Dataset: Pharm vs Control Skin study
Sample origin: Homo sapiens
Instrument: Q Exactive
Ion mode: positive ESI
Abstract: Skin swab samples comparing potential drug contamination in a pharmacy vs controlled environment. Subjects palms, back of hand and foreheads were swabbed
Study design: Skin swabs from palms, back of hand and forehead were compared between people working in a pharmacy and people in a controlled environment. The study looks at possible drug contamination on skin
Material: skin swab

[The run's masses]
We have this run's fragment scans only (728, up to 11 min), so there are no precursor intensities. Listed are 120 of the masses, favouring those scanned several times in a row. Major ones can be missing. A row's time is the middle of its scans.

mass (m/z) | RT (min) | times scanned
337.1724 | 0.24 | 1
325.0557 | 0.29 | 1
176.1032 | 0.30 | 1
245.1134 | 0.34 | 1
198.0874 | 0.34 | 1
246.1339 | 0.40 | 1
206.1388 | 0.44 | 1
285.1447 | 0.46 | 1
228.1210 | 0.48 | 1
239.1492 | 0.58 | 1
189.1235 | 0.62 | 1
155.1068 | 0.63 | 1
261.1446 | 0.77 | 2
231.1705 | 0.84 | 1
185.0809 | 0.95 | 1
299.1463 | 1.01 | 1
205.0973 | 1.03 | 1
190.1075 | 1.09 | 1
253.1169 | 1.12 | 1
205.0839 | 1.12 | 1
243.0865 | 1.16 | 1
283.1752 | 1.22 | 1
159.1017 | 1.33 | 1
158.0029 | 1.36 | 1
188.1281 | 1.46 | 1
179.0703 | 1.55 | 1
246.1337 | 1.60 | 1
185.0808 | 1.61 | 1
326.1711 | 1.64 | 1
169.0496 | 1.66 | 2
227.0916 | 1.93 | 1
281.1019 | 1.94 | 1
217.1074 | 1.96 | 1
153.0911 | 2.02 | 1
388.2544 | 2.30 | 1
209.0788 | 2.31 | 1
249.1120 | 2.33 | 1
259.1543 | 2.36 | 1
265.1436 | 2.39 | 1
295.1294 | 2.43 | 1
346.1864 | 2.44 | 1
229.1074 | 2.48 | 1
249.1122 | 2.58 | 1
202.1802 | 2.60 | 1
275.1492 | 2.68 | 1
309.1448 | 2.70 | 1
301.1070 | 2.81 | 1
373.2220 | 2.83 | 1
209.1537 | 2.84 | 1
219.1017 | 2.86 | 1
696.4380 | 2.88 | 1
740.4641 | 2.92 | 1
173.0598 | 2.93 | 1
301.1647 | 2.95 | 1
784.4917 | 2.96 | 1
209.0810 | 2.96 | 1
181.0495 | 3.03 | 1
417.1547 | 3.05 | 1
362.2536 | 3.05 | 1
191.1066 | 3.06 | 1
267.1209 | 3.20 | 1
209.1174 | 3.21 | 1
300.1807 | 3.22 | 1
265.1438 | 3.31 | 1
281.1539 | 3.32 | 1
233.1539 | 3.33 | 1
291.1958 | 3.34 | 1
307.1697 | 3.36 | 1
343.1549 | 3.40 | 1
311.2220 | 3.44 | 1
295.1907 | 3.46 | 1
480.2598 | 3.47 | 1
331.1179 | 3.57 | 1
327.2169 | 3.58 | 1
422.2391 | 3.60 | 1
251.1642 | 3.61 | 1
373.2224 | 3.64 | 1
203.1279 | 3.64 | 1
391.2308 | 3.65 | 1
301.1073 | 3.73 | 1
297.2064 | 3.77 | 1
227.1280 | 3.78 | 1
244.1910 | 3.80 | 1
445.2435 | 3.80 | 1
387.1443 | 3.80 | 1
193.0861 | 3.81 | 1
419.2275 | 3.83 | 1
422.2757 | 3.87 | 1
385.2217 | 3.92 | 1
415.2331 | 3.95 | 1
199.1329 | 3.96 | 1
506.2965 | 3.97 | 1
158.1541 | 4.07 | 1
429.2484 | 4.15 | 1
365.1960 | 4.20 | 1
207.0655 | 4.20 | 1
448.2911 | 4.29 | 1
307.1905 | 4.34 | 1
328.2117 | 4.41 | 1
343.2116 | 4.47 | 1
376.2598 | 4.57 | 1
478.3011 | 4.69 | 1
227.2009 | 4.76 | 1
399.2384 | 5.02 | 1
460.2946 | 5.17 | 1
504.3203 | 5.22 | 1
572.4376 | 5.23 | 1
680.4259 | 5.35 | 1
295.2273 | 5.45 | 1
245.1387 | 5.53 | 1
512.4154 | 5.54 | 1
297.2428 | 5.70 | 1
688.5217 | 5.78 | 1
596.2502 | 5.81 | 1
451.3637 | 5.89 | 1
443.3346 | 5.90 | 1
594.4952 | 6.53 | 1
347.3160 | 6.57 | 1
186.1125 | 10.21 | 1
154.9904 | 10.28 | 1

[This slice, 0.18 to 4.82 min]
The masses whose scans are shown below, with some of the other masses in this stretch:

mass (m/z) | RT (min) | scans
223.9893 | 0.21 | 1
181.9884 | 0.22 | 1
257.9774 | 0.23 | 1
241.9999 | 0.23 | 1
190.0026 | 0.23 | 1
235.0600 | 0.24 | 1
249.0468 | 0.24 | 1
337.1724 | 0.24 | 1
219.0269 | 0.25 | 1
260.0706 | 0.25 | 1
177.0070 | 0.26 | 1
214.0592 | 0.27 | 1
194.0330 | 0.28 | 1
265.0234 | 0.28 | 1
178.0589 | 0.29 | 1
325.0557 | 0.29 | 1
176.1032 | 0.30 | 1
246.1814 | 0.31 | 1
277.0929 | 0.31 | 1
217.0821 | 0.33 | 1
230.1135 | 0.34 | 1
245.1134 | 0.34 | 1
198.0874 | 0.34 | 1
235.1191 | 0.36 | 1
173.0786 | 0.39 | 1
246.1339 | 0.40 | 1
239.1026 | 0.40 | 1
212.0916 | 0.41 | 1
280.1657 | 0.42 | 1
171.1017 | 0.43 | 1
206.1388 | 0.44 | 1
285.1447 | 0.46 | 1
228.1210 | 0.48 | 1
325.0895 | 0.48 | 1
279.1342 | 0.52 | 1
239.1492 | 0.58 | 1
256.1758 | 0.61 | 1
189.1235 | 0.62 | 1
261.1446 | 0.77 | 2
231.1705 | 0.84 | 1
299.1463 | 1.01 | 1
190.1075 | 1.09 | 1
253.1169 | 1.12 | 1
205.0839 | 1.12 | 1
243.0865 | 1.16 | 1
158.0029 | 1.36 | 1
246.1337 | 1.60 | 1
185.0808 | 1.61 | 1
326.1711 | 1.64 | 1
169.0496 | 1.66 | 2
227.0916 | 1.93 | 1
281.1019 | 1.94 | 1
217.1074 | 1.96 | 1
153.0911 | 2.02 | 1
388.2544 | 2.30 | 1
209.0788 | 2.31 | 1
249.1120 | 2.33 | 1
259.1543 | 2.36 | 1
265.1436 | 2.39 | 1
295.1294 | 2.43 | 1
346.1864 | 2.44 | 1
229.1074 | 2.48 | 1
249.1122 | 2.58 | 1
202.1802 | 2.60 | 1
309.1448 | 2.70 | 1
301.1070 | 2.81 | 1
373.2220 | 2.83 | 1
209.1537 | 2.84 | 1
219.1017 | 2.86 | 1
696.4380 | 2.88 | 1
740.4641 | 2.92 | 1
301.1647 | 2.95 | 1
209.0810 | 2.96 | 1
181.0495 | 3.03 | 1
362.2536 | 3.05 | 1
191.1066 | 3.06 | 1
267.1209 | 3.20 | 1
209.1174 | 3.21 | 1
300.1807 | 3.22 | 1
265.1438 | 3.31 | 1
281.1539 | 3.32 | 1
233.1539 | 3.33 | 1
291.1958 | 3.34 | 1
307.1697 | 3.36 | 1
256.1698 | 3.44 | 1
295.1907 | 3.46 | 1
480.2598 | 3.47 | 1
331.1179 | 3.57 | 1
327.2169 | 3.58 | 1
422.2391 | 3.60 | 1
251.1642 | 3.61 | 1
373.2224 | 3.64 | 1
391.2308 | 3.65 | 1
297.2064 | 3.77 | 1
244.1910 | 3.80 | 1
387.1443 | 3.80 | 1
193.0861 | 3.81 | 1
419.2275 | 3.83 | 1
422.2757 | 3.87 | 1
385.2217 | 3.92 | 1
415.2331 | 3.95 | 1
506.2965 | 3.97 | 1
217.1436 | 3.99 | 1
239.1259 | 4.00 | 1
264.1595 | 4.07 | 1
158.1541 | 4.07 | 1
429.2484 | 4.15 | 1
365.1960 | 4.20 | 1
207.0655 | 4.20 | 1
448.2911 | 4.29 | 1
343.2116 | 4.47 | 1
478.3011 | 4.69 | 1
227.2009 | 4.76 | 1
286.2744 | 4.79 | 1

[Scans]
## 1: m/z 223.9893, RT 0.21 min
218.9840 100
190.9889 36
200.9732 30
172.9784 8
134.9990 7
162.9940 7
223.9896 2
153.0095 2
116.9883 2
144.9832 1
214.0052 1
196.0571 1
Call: Reads as metal adduct ion.

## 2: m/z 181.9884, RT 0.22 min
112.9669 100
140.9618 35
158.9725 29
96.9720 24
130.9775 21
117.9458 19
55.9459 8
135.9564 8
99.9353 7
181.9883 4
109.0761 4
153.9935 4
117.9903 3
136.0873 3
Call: Reads as inorganic or metal-containing ion.

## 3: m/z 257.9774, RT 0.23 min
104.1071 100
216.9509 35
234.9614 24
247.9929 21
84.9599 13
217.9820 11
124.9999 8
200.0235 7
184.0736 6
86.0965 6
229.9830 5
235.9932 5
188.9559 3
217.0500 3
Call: Reads as inorganic or metal-containing ion. A better scan would help confirm this.

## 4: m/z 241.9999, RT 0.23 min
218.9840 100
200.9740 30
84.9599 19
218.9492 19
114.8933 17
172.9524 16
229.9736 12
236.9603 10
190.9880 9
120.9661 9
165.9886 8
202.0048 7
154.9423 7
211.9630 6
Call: Reads as inorganic or metal-containing ion.

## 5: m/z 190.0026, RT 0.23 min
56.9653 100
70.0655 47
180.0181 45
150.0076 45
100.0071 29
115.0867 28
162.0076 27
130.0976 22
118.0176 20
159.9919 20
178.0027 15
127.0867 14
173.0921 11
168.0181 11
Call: Reads as calcium adduct ion (CaC4H8NO5+).

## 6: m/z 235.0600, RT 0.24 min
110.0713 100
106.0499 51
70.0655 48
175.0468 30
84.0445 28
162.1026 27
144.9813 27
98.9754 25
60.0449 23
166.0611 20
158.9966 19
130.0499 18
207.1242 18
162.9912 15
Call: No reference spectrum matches. No confident formula. Small ions: 130.0499 C5H8NO3+, 110.0713 C5H8N3+, 106.0499 C3H8NO3+, 84.0445 C4H6NO+, 70.0655 C4H8N+, 60.0449 C2H6NO+. Possible markers: 110.0713 (histidine immonium), 84.0445 (glutamate or glutamine fragment), 70.0655 (proline immonium).

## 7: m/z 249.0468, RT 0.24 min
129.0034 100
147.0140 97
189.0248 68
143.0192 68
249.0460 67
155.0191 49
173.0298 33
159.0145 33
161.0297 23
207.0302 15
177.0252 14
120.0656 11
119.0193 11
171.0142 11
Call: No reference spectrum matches. No confident formula. Neutral losses: C2H4O2 to 189.0248.

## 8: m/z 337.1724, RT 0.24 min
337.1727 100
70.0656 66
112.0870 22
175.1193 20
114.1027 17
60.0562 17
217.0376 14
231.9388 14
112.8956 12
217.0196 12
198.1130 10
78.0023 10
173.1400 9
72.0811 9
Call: Likely formula C12H24N4O7 ([M+H]+, ion C12H25N4O7+). A better scan would help confirm this.
Structure candidates for C12H24N4O7 [M+H]+, most likely first: N2-Fructopyranosylarginine, N=C(N)NCCCC(NCC1(O)OCC(O)C(O)C1O)C(=O)O 0.09; NC(N)=NCCCC(NCC(=O)C(O)C(O)C(O)CO)C(=O)O 0.05; NC(N)=NCCCC(NC1C(O)OC(CO)C(O)C1O)C(=O)O 0.03; none of these 0.83
Peak formulas, by exact mass: 70.0656 C4H8N+; 72.0811 C4H10N+; 112.0870 C5H10N3+; 114.1027 C5H12N3+; 173.1400 C7H17N4O+; 175.1193 C6H15N4O2+; 198.1130 C10H16NO3+; 337.1727 C12H25N4O7+ precursor

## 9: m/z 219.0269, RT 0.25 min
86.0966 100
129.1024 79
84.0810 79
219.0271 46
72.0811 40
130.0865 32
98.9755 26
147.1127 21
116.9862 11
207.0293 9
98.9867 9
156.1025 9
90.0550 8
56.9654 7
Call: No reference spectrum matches. No confident formula. Small ions: 90.0550 C3H8NO2+.

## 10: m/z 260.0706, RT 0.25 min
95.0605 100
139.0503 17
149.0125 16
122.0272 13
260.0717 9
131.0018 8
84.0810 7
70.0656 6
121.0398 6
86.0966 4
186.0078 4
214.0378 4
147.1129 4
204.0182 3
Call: Best ion formula, uncertain: C9H14N3O4S+.
Structure candidates for C9H13N3O4S [M+H]+, most likely first: NC(CSC(CC(=O)O)c1c[nH]cn1)C(=O)O 0.49; none of these 0.51
Peak formulas, by exact mass: 70.0656 C4H8N+; 84.0810 C5H10N+; 86.0966 C5H12N+; 95.0605 C5H7N2+; 121.0398 C6H5N2O+; 122.0272 C3H8NO2S+; 139.0503 C6H7N2O2+; 260.0717 C9H14N3O4S+ precursor

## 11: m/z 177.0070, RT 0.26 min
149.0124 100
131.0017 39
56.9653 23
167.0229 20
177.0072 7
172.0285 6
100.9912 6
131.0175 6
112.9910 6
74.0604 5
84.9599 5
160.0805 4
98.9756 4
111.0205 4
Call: Reads as calcium adduct ion (CaC4H9O5+).

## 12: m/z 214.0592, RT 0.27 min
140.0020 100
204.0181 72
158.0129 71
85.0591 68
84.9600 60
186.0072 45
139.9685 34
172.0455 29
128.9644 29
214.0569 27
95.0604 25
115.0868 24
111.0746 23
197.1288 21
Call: Composition C6H13KN3O3+; not identified further. This ion alone may not settle the call. Much of the strong signal is not assigned to this ion.

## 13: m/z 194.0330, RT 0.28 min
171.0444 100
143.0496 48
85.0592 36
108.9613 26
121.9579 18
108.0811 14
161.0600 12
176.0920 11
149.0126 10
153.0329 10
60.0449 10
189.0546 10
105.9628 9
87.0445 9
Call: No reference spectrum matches. No confident formula. Neutral losses: CH3NO to 149.0126. Small ions: 87.0445 C4H7O2+, 60.0449 C2H6NO+.

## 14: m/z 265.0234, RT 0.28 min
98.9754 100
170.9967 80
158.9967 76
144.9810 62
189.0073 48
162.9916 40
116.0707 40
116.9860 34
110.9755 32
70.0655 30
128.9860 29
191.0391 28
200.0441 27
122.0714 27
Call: Reads as calcium adduct ion (CaC7H13O8+).

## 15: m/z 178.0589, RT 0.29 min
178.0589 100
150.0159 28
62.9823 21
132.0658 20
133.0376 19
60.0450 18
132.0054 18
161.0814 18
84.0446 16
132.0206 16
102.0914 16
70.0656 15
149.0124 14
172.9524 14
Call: Composition C6H9N3NaO2+; not identified further. A better scan would help confirm this.

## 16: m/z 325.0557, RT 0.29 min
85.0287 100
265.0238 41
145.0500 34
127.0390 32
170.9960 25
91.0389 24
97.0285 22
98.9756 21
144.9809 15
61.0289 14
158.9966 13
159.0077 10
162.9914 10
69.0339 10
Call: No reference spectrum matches. No confident formula. Small ions: 145.0500 C6H9O4+, 127.0390 C6H7O3+, 97.0285 C5H5O2+, 91.0389 C3H7O3+, 85.0287 C4H5O2+, 69.0339 C4H5O+, 61.0289 C2H5O2+.

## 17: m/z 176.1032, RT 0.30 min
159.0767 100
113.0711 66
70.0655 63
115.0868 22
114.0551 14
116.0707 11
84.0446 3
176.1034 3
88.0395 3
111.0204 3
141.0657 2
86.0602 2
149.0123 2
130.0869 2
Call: C6H13N3O3, seen as [M+H]+. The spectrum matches Citrulline, NC(=O)NCCCC(N)C(=O)O (MSI level 2).
Peak formulas, by exact mass: 70.0655 C4H8N+; 86.0602 C4H8NO+; 113.0711 C5H9N2O+; 114.0551 C5H8NO2+; 115.0868 C5H11N2O+; 116.0707 C5H10NO2+ (piece *CCCC(N)C(=O)O); 141.0657 C6H9N2O2+; 159.0767 C6H11N2O3+; 176.1034 C6H14N3O3+ precursor

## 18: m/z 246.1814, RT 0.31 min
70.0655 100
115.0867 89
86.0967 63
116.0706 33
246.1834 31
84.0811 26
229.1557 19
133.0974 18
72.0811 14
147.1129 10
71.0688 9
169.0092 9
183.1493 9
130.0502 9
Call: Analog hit: Lysyl-Isoleucine | CCC(C)C(NC(=O)C(N)CCCCN)C(=O)O | [M+H]+ | delta -14.0157 | -CH2. So [M+H]+ of C11H23N3O3. Treat the relationship as a lead only.
Peak formulas, by exact mass: 70.0655 C4H8N+; 72.0811 C4H10N+; 84.0811 C5H10N+; 86.0967 C5H12N+; 115.0867 C5H11N2O+; 116.0706 C5H10NO2+; 130.0502 C5H8NO3+; 133.0974 C5H13N2O2+; 147.1129 C6H15N2O2+; 183.1493 C10H19N2O+; 229.1557 C11H21N2O3+; 246.1834 C11H24N3O3+ precursor

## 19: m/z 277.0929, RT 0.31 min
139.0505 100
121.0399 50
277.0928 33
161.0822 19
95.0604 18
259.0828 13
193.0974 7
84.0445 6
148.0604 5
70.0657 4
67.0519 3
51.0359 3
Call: Best ion formula, uncertain: C12H13N4O4+.
Peak formulas, by exact mass: 70.0657 C4H8N+; 84.0445 C4H6NO+; 95.0604 C5H7N2+; 121.0399 C6H5N2O+; 139.0505 C6H7N2O2+; 161.0822 C8H9N4+; 193.0974 C10H13N2O2+; 259.0828 C12H11N4O3+; 277.0928 C12H13N4O4+ precursor

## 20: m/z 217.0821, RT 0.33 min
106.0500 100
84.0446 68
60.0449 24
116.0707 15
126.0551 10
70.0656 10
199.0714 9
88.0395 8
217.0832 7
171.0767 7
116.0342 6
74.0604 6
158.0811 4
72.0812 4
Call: [M+H]+ of C8H12N2O5; a weak lead is O=C1CCC(C(=O)NC(CO)C(=O)O)N1 or something close to it.
Peak formulas, by exact mass: 60.0449 C2H6NO+; 70.0656 C4H8N+; 74.0604 C3H8NO+; 84.0446 C4H6NO+; 88.0395 C3H6NO2+; 106.0500 C3H8NO3+; 116.0342 C4H6NO3+; 116.0707 C5H10NO2+; 126.0551 C6H8NO2+; 158.0811 C7H12NO3+; 171.0767 C7H11N2O3+; 199.0714 C8H11N2O4+; 217.0832 C8H13N2O5+ precursor

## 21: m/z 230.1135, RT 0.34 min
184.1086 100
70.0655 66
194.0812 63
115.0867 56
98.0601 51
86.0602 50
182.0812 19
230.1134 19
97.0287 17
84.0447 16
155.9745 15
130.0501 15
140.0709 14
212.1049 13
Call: Composition C9H16N3O4+; not identified further.
Peak formulas, by exact mass: 70.0655 C4H8N+; 84.0447 C4H6NO+; 86.0602 C4H8NO+; 97.0287 C5H5O2+; 98.0601 C5H8NO+; 115.0867 C5H11N2O+; 130.0501 C5H8NO3+; 140.0709 C7H10NO2+; 184.1086 C8H14N3O2+; 230.1134 C9H16N3O4+ precursor

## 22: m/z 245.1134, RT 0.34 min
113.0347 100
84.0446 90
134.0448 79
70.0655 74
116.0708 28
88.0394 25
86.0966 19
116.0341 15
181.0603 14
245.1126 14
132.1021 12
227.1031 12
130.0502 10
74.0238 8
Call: Likely formula C10H16N2O5 ([M+H]+, ion C10H17N2O5+). Likely class: Carboxylic acids and derivatives.
Structure candidates for C10H16N2O5 [M+H]+, most likely first: Glu-Pro, NC(CCC(=O)O)C(=O)N1CCCC1C(=O)O 0.17; none of these 0.83
Peak formulas, by exact mass: 70.0655 C4H8N+; 74.0238 C2H4NO2+; 84.0446 C4H6NO+; 86.0966 C5H12N+; 88.0394 C3H6NO2+; 113.0347 C4H5N2O2+; 116.0341 C4H6NO3+; 116.0708 C5H10NO2+; 130.0502 C5H8NO3+; 132.1021 C6H14NO2+; 134.0448 C4H8NO4+; 181.0603 C8H9N2O3+; 227.1031 C10H15N2O4+; 245.1126 C10H17N2O5+ precursor

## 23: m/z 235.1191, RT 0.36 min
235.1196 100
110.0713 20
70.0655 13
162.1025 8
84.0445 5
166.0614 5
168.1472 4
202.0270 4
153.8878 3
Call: Composition C11H15N4O2+; not identified further.
Peak formulas, by exact mass: 70.0655 C4H8N+; 84.0445 C4H6NO+; 110.0713 C5H8N3+; 162.1025 C9H12N3+; 166.0614 C7H8N3O2+; 235.1196 C11H15N4O2+ precursor

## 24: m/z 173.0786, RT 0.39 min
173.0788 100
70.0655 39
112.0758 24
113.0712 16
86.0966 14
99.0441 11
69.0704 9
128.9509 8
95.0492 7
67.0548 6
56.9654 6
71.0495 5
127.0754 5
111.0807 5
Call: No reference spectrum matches. No confident formula. Small ions: 113.0712 C5H9N2O+, 99.0441 C5H7O2+, 70.0655 C4H8N+. Possible markers: 70.0655 (proline immonium).

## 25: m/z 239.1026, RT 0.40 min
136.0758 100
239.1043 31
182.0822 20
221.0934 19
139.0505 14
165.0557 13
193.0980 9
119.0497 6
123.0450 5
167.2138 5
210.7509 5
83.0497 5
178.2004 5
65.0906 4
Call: Likely Gly-Tyr, NCC(=O)NC(Cc1ccc(O)cc1)C(=O)O or a close isomer (C11H14N2O4, [M+H]+).
Peak formulas, by exact mass: 83.0497 C5H7O+; 119.0497 C8H7O+; 123.0450 C7H7O2+; 136.0758 C8H10NO+; 139.0505 C6H7N2O2+; 165.0557 C9H9O3+; 182.0822 C9H12NO3+; 193.0980 C10H13N2O2+; 239.1043 C11H15N2O4+ precursor

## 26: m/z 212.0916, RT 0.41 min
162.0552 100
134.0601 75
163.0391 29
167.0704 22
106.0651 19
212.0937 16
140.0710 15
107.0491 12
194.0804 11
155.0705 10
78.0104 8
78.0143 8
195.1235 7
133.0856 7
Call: [M+H]+ of C10H13NO4; best candidate, uncertain: 2-amino-1-(4-hydroxy-3,5-dimethoxyphenyl)ethanone, COc1cc(C(=O)CN)cc(OC)c1O.
Structure candidates for C10H13NO4 [M+H]+, most likely first: 2-amino-1-(4-hydroxy-3,5-dimethoxyphenyl)ethanone, COc1cc(C(=O)CN)cc(OC)c1O 0.52; none of these 0.48
Peak formulas, by exact mass: 106.0651 C7H8N+; 107.0491 C7H7O+; 134.0601 C8H8NO+; 140.0710 C7H10NO2+; 155.0705 C8H11O3+; 162.0552 C9H8NO2+; 163.0391 C9H7O3+; 167.0704 C9H11O3+; 212.0937 C10H14NO4+ precursor

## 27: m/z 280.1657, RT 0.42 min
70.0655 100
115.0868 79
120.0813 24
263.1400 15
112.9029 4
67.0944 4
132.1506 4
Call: Likely formula C14H21N3O3 ([M+H]+, ion C14H22N3O3+). Likely class: Carboxylic acids and derivatives.
Structure candidates for C14H21N3O3 [M+H]+, most likely first: 2-[[(2R)-2,5-diaminopentanoyl]amino]-3-phenylpropanoic acid, NCCCC(N)C(=O)NC(Cc1ccccc1)C(=O)O (in silico) 0.16; none of these 0.84
Peak formulas, by exact mass: 70.0655 C4H8N+; 115.0868 C5H11N2O+; 120.0813 C8H10N+; 263.1400 C14H19N2O3+

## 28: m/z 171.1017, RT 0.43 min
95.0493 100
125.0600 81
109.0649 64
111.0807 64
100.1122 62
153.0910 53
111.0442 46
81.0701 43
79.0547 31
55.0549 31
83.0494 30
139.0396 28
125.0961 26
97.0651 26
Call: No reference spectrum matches. No confident formula. Neutral losses: H2O to 153.0910, CH2O2 to 125.0961, C2H6O to 125.0600, C2H4O2 to 111.0807. Small ions: 125.0961 C8H13O+, 125.0600 C7H9O2+, 111.0807 C7H11O+, 111.0442 C6H7O2+, 109.0649 C7H9O+, 97.0651 C6H9O+, 95.0493 C6H7O+, 83.0494 C5H7O+, 81.0701 C6H9+, 79.0547 C6H7+.

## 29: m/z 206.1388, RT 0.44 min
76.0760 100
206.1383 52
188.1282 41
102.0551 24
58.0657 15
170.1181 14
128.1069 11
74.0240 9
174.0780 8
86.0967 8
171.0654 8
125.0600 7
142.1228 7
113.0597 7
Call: [M+H]+ of C9H19NO4. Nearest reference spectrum Dexpanthenol, CC(C)(CO)C(O)C(=O)NCCCO; the fit is partial, so an isomer is as likely.
Peak formulas, by exact mass: 58.0657 C3H8N+; 74.0240 C2H4NO2+; 76.0760 C3H10NO+; 102.0551 C4H8NO2+; 113.0597 C6H9O2+; 142.1228 C8H16NO+; 170.1181 C9H16NO2+; 188.1282 C9H18NO3+; 206.1383 C9H20NO4+ precursor

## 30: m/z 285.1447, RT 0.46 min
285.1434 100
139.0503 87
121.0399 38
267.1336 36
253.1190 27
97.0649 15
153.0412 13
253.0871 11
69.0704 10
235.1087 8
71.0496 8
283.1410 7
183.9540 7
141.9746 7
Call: Composition C13H21N2O5+; not identified further.
Peak formulas, by exact mass: 69.0704 C5H9+; 71.0496 C4H7O+; 97.0649 C6H9O+; 121.0399 C6H5N2O+; 139.0503 C6H7N2O2+; 235.1087 C12H15N2O3+; 253.1190 C12H17N2O4+; 267.1336 C13H19N2O4+

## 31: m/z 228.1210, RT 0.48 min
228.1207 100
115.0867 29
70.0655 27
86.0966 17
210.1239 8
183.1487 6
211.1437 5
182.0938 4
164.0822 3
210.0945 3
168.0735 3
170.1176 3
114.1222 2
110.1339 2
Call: Appears at about the same time as scan 29, and the two masses fit one molecule, C9H19NO4, as [M+H]+ there and [M+Na]+ here. So this ion is probably C9H19NNaO4+.

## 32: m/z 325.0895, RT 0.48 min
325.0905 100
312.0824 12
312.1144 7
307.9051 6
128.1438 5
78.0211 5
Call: Composition C13H18NaO8+; not identified further. This ion alone may not settle the call.

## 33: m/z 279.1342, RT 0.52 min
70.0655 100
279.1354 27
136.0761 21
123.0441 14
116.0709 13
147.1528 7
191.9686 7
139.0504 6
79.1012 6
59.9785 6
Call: Likely formula C14H18N2O4 ([M+H]+, ion C14H19N2O4+).
Structure candidates for C14H18N2O4 [M+H]+, most likely first: prolyltyrosine, O=C(O)C(Cc1ccc(O)cc1)NC(=O)C1CCCN1 0.46; none of these 0.54
Peak formulas, by exact mass: 70.0655 C4H8N+; 116.0709 C5H10NO2+; 123.0441 C7H7O2+; 136.0761 C8H10NO+; 139.0504 C6H7N2O2+; 279.1354 C14H19N2O4+ precursor

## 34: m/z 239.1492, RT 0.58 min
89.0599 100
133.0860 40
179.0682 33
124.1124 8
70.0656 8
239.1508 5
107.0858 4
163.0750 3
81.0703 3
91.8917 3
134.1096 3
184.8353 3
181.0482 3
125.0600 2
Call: [M+H]+ of C10H22O6; best candidate, uncertain: pentaethylene glycol, OCCOCCOCCOCCOCCO.
Structure candidates for C10H22O6 [M+H]+, most likely first: pentaethylene glycol, OCCOCCOCCOCCOCCO 0.61; none of these 0.39
Peak formulas, by exact mass: 89.0599 C4H9O2+; 107.0858 C8H11+; 133.0860 C6H13O3+; 239.1508 C10H23O6+ precursor

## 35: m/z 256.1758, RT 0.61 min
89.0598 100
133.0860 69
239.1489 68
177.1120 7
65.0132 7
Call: Appears at about the same time as scan 34, and the two masses fit one molecule, C10H22O6, as [M+H]+ there and [M+NH4]+ here. [M+NH4]+ of C10H22O6: pentaethylene glycol, OCCOCCOCCOCCOCCO.
Structure candidates for C10H22O6 [M+NH4]+, most likely first: pentaethylene glycol, OCCOCCOCCOCCOCCO 0.91; none of these 0.09
Peak formulas, by exact mass: 89.0598 C4H9O2+ (piece *CCOCCO); 133.0860 C6H13O3+ (piece *CCOCCOCCO); 177.1120 C8H17O4+ (piece *CCOCCOCCOCCO); 239.1489 C10H23O6+

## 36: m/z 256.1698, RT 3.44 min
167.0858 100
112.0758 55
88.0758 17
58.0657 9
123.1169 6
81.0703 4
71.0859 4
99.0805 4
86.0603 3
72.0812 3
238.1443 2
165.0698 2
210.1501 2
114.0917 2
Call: Composition C17H22NO+; not identified further.
Peak formulas, by exact mass: 58.0657 C3H8N+; 81.0703 C6H9+; 88.0758 C4H10NO+; 112.0758 C6H10NO+; 123.1169 C9H15+; 167.0858 C13H11+

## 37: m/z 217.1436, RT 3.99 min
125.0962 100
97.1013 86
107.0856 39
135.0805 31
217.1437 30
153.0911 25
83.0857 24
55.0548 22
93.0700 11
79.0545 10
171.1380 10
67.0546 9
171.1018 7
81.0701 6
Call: [M+H]+ of C11H20O4; a weak lead is azelaic acid monoethyl ester, CCOC(=O)CCCCCCCC(=O)O or something close to it.
Structure candidates for C11H20O4 [M+H]+, most likely first: azelaic acid monoethyl ester, CCOC(=O)CCCCCCCC(=O)O 0.47; Undecanedioic acid, O=C(O)CCCCCCCCCC(=O)O 0.03; none of these 0.50
Peak formulas, by exact mass: 55.0548 C4H7+; 67.0546 C5H7+; 79.0545 C6H7+; 81.0701 C6H9+; 83.0857 C6H11+; 93.0700 C7H9+; 97.1013 C7H13+; 107.0856 C8H11+; 125.0962 C8H13O+; 135.0805 C9H11O+; 153.0911 C9H13O2+; 171.1018 C9H15O3+; 171.1380 C10H19O2+; 217.1437 C11H21O4+ precursor

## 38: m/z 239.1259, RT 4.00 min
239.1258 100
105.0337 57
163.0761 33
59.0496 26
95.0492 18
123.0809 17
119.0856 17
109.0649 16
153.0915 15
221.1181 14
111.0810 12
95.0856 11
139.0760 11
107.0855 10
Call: Appears at about the same time as scan 37, and together they fit one molecule, C11H20O4, as [M+H]+ there and [M+Na]+ here. So this ion is probably C11H20NaO4+.
Peak formulas, by exact mass: 59.0496 C3H7O+; 95.0492 C6H7O+; 95.0856 C7H11+; 105.0337 C7H5O+; 107.0855 C8H11+; 109.0649 C7H9O+; 111.0810 C7H11O+; 119.0856 C9H11+; 123.0809 C8H11O+; 139.0760 C8H11O2+; 153.0915 C9H13O2+; 239.1258 C11H20NaO4+ precursor

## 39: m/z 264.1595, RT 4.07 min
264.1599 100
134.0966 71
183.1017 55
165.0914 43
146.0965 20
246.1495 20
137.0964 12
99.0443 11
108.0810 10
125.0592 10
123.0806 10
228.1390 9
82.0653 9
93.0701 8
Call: Composition C15H22NO3+; not identified further.
Peak formulas, by exact mass: 82.0653 C5H8N+; 93.0701 C7H9+; 99.0443 C5H7O2+; 108.0810 C7H10N+; 123.0806 C8H11O+; 125.0592 C7H9O2+; 134.0966 C9H12N+; 137.0964 C9H13O+; 146.0965 C10H12N+; 165.0914 C10H13O2+; 183.1017 C10H15O3+; 228.1390 C15H18NO+; 246.1495 C15H20NO2+; 264.1599 C15H22NO3+ precursor

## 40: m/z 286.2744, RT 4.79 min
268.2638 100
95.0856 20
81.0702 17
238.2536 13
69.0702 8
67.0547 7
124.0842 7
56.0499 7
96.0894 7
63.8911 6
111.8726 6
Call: Likely formula C17H35NO2 ([M+H]+, ion C17H36NO2+).
Peak formulas, by exact mass: 56.0499 C3H6N+; 67.0547 C5H7+; 69.0702 C5H9+; 81.0702 C6H9+; 95.0856 C7H11+; 238.2536 C16H32N+; 268.2638 C17H34NO+

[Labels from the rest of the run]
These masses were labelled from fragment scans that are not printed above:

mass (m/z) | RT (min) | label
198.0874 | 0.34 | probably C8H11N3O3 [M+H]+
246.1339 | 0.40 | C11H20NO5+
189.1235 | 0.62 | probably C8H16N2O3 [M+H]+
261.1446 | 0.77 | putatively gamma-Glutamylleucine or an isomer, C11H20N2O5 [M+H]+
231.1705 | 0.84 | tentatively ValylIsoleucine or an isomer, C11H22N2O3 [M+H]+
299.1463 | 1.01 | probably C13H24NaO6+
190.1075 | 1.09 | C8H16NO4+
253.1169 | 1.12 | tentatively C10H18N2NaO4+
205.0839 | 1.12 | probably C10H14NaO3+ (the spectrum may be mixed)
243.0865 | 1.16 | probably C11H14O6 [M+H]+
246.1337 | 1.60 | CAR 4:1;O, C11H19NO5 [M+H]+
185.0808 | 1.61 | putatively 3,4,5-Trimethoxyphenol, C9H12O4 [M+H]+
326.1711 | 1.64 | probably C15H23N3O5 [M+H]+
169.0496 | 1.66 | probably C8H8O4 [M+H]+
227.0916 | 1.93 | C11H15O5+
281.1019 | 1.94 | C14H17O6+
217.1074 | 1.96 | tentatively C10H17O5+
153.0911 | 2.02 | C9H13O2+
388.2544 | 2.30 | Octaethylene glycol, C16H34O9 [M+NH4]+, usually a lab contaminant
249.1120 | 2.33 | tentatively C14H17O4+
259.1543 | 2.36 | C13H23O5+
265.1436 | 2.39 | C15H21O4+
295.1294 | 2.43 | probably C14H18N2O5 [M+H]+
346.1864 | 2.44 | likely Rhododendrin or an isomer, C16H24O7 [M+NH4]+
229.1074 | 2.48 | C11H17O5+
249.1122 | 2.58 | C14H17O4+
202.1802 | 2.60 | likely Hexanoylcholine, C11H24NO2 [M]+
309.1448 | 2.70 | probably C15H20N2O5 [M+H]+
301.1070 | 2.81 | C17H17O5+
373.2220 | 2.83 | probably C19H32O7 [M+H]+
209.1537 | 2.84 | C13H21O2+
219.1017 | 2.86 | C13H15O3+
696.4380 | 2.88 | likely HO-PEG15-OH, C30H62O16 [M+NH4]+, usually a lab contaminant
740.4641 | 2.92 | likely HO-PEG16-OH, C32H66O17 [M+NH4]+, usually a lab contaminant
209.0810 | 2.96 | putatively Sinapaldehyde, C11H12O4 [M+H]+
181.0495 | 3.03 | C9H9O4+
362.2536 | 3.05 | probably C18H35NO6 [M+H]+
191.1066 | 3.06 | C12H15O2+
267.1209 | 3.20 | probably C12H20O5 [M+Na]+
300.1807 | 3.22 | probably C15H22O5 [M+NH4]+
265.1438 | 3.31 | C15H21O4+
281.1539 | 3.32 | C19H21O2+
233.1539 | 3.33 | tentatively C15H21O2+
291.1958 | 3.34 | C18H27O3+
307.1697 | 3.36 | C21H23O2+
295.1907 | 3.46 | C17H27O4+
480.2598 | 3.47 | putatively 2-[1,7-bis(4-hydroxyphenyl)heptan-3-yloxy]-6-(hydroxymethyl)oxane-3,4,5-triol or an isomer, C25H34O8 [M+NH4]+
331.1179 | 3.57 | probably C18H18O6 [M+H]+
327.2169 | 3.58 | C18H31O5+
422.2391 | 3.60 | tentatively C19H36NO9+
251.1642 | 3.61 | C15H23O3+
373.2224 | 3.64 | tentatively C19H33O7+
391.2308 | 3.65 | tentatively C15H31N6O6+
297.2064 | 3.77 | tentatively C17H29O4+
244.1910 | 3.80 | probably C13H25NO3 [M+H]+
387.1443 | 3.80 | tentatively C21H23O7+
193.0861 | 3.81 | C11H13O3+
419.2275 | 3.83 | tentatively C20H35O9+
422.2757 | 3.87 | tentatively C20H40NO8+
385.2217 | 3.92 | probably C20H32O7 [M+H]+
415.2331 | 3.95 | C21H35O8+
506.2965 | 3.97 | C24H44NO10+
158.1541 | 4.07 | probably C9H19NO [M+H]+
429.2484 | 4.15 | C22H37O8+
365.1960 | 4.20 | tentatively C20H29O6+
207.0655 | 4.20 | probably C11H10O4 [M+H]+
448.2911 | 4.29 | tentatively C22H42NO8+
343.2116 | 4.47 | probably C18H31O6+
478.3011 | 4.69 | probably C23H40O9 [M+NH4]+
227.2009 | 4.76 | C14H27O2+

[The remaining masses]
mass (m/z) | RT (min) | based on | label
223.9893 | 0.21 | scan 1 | probably a metal adduct ion
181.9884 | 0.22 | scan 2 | probably an inorganic or metal-containing ion
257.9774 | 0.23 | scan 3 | probably an inorganic or metal-containing ion
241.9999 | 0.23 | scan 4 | probably an inorganic or metal-containing ion
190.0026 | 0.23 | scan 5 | probably a calcium adduct ion
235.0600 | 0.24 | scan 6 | no label
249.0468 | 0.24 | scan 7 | no label
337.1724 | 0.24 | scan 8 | probably C12H24N4O7 [M+H]+
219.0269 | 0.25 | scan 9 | no label
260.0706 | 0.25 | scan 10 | tentatively C9H14N3O4S+
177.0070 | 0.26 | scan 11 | probably a calcium adduct ion
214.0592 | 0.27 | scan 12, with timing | probably [M+K]+ of the molecule that gives 176.1032 (putatively Citrulline)
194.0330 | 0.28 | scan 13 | no label
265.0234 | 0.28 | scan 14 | probably a calcium adduct ion
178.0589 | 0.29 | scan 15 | probably C6H9N3NaO2+
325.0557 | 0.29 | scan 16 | no label
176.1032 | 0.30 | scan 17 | putatively Citrulline, C6H13N3O3 [M+H]+
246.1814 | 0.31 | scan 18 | probably C11H23N3O3 [M+H]+
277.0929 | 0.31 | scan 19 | tentatively C12H13N4O4+
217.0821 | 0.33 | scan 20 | tentatively O=C1CCC(C(=O)NC(CO)C(=O)O)N1 or an isomer, C8H12N2O5 [M+H]+
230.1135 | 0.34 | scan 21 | C9H16N3O4+
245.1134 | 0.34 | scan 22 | probably C10H16N2O5 [M+H]+
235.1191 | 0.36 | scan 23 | C11H15N4O2+
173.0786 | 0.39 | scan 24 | no label
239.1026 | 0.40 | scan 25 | likely Gly-Tyr or an isomer, C11H14N2O4 [M+H]+
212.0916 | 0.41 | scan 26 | tentatively 2-amino-1-(4-hydroxy-3,5-dimethoxyphenyl)ethanone, C10H13NO4 [M+H]+
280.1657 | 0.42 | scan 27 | probably C14H21N3O3 [M+H]+
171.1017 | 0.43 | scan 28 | no label
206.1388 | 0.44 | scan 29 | tentatively Dexpanthenol or an isomer, C9H19NO4 [M+H]+
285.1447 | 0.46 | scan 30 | C13H21N2O5+
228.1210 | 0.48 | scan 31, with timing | probably [M+Na]+ of the molecule that gives 206.1388 (tentatively Dexpanthenol or an isomer)
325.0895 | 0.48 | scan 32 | probably C13H18NaO8+
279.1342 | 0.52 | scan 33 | probably C14H18N2O4 [M+H]+
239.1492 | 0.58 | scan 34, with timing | probably [M+H]+ of the molecule that gives 256.1758 (pentaethylene glycol), usually a lab contaminant
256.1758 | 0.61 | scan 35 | pentaethylene glycol, C10H22O6 [M+NH4]+, usually a lab contaminant
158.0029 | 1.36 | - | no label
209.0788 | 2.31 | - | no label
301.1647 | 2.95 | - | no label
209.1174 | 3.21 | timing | probably [M+H-2H2O]+ of the molecule that gives 267.1209 (C12H20O5)
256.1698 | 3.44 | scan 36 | C17H22NO+
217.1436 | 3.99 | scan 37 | tentatively azelaic acid monoethyl ester or an isomer, C11H20O4 [M+H]+
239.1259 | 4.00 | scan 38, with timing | probably [M+Na]+ of the molecule that gives 217.1436 (tentatively azelaic acid monoethyl ester or an isomer)
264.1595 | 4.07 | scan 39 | C15H22NO3+
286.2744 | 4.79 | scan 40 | probably C17H35NO2 [M+H]+

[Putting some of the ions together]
- At 0.30 min, 2 masses probably come from one molecule, putatively Citrulline (C6H13N3O3): 176.1032 [M+H]+ and 214.0592 [M+K]+.
- At 0.44 min, 2 masses probably come from one molecule, tentatively Dexpanthenol or an isomer (C9H19NO4): 206.1388 [M+H]+ and 228.1210 [M+Na]+.
- At 0.61 min, 2 masses probably come from one molecule, pentaethylene glycol (C10H22O6), usually a lab contaminant: 256.1758 [M+NH4]+ and 239.1492 [M+H]+.
- At 3.20 min, 2 masses probably come from one molecule, C12H20O5: 267.1209 [M+Na]+ and 209.1174 [M+H-2H2O]+.
- At 3.99 min, 2 masses probably come from one molecule, tentatively azelaic acid monoethyl ester or an isomer (C11H20O4): 217.1436 [M+H]+ and 239.1259 [M+Na]+.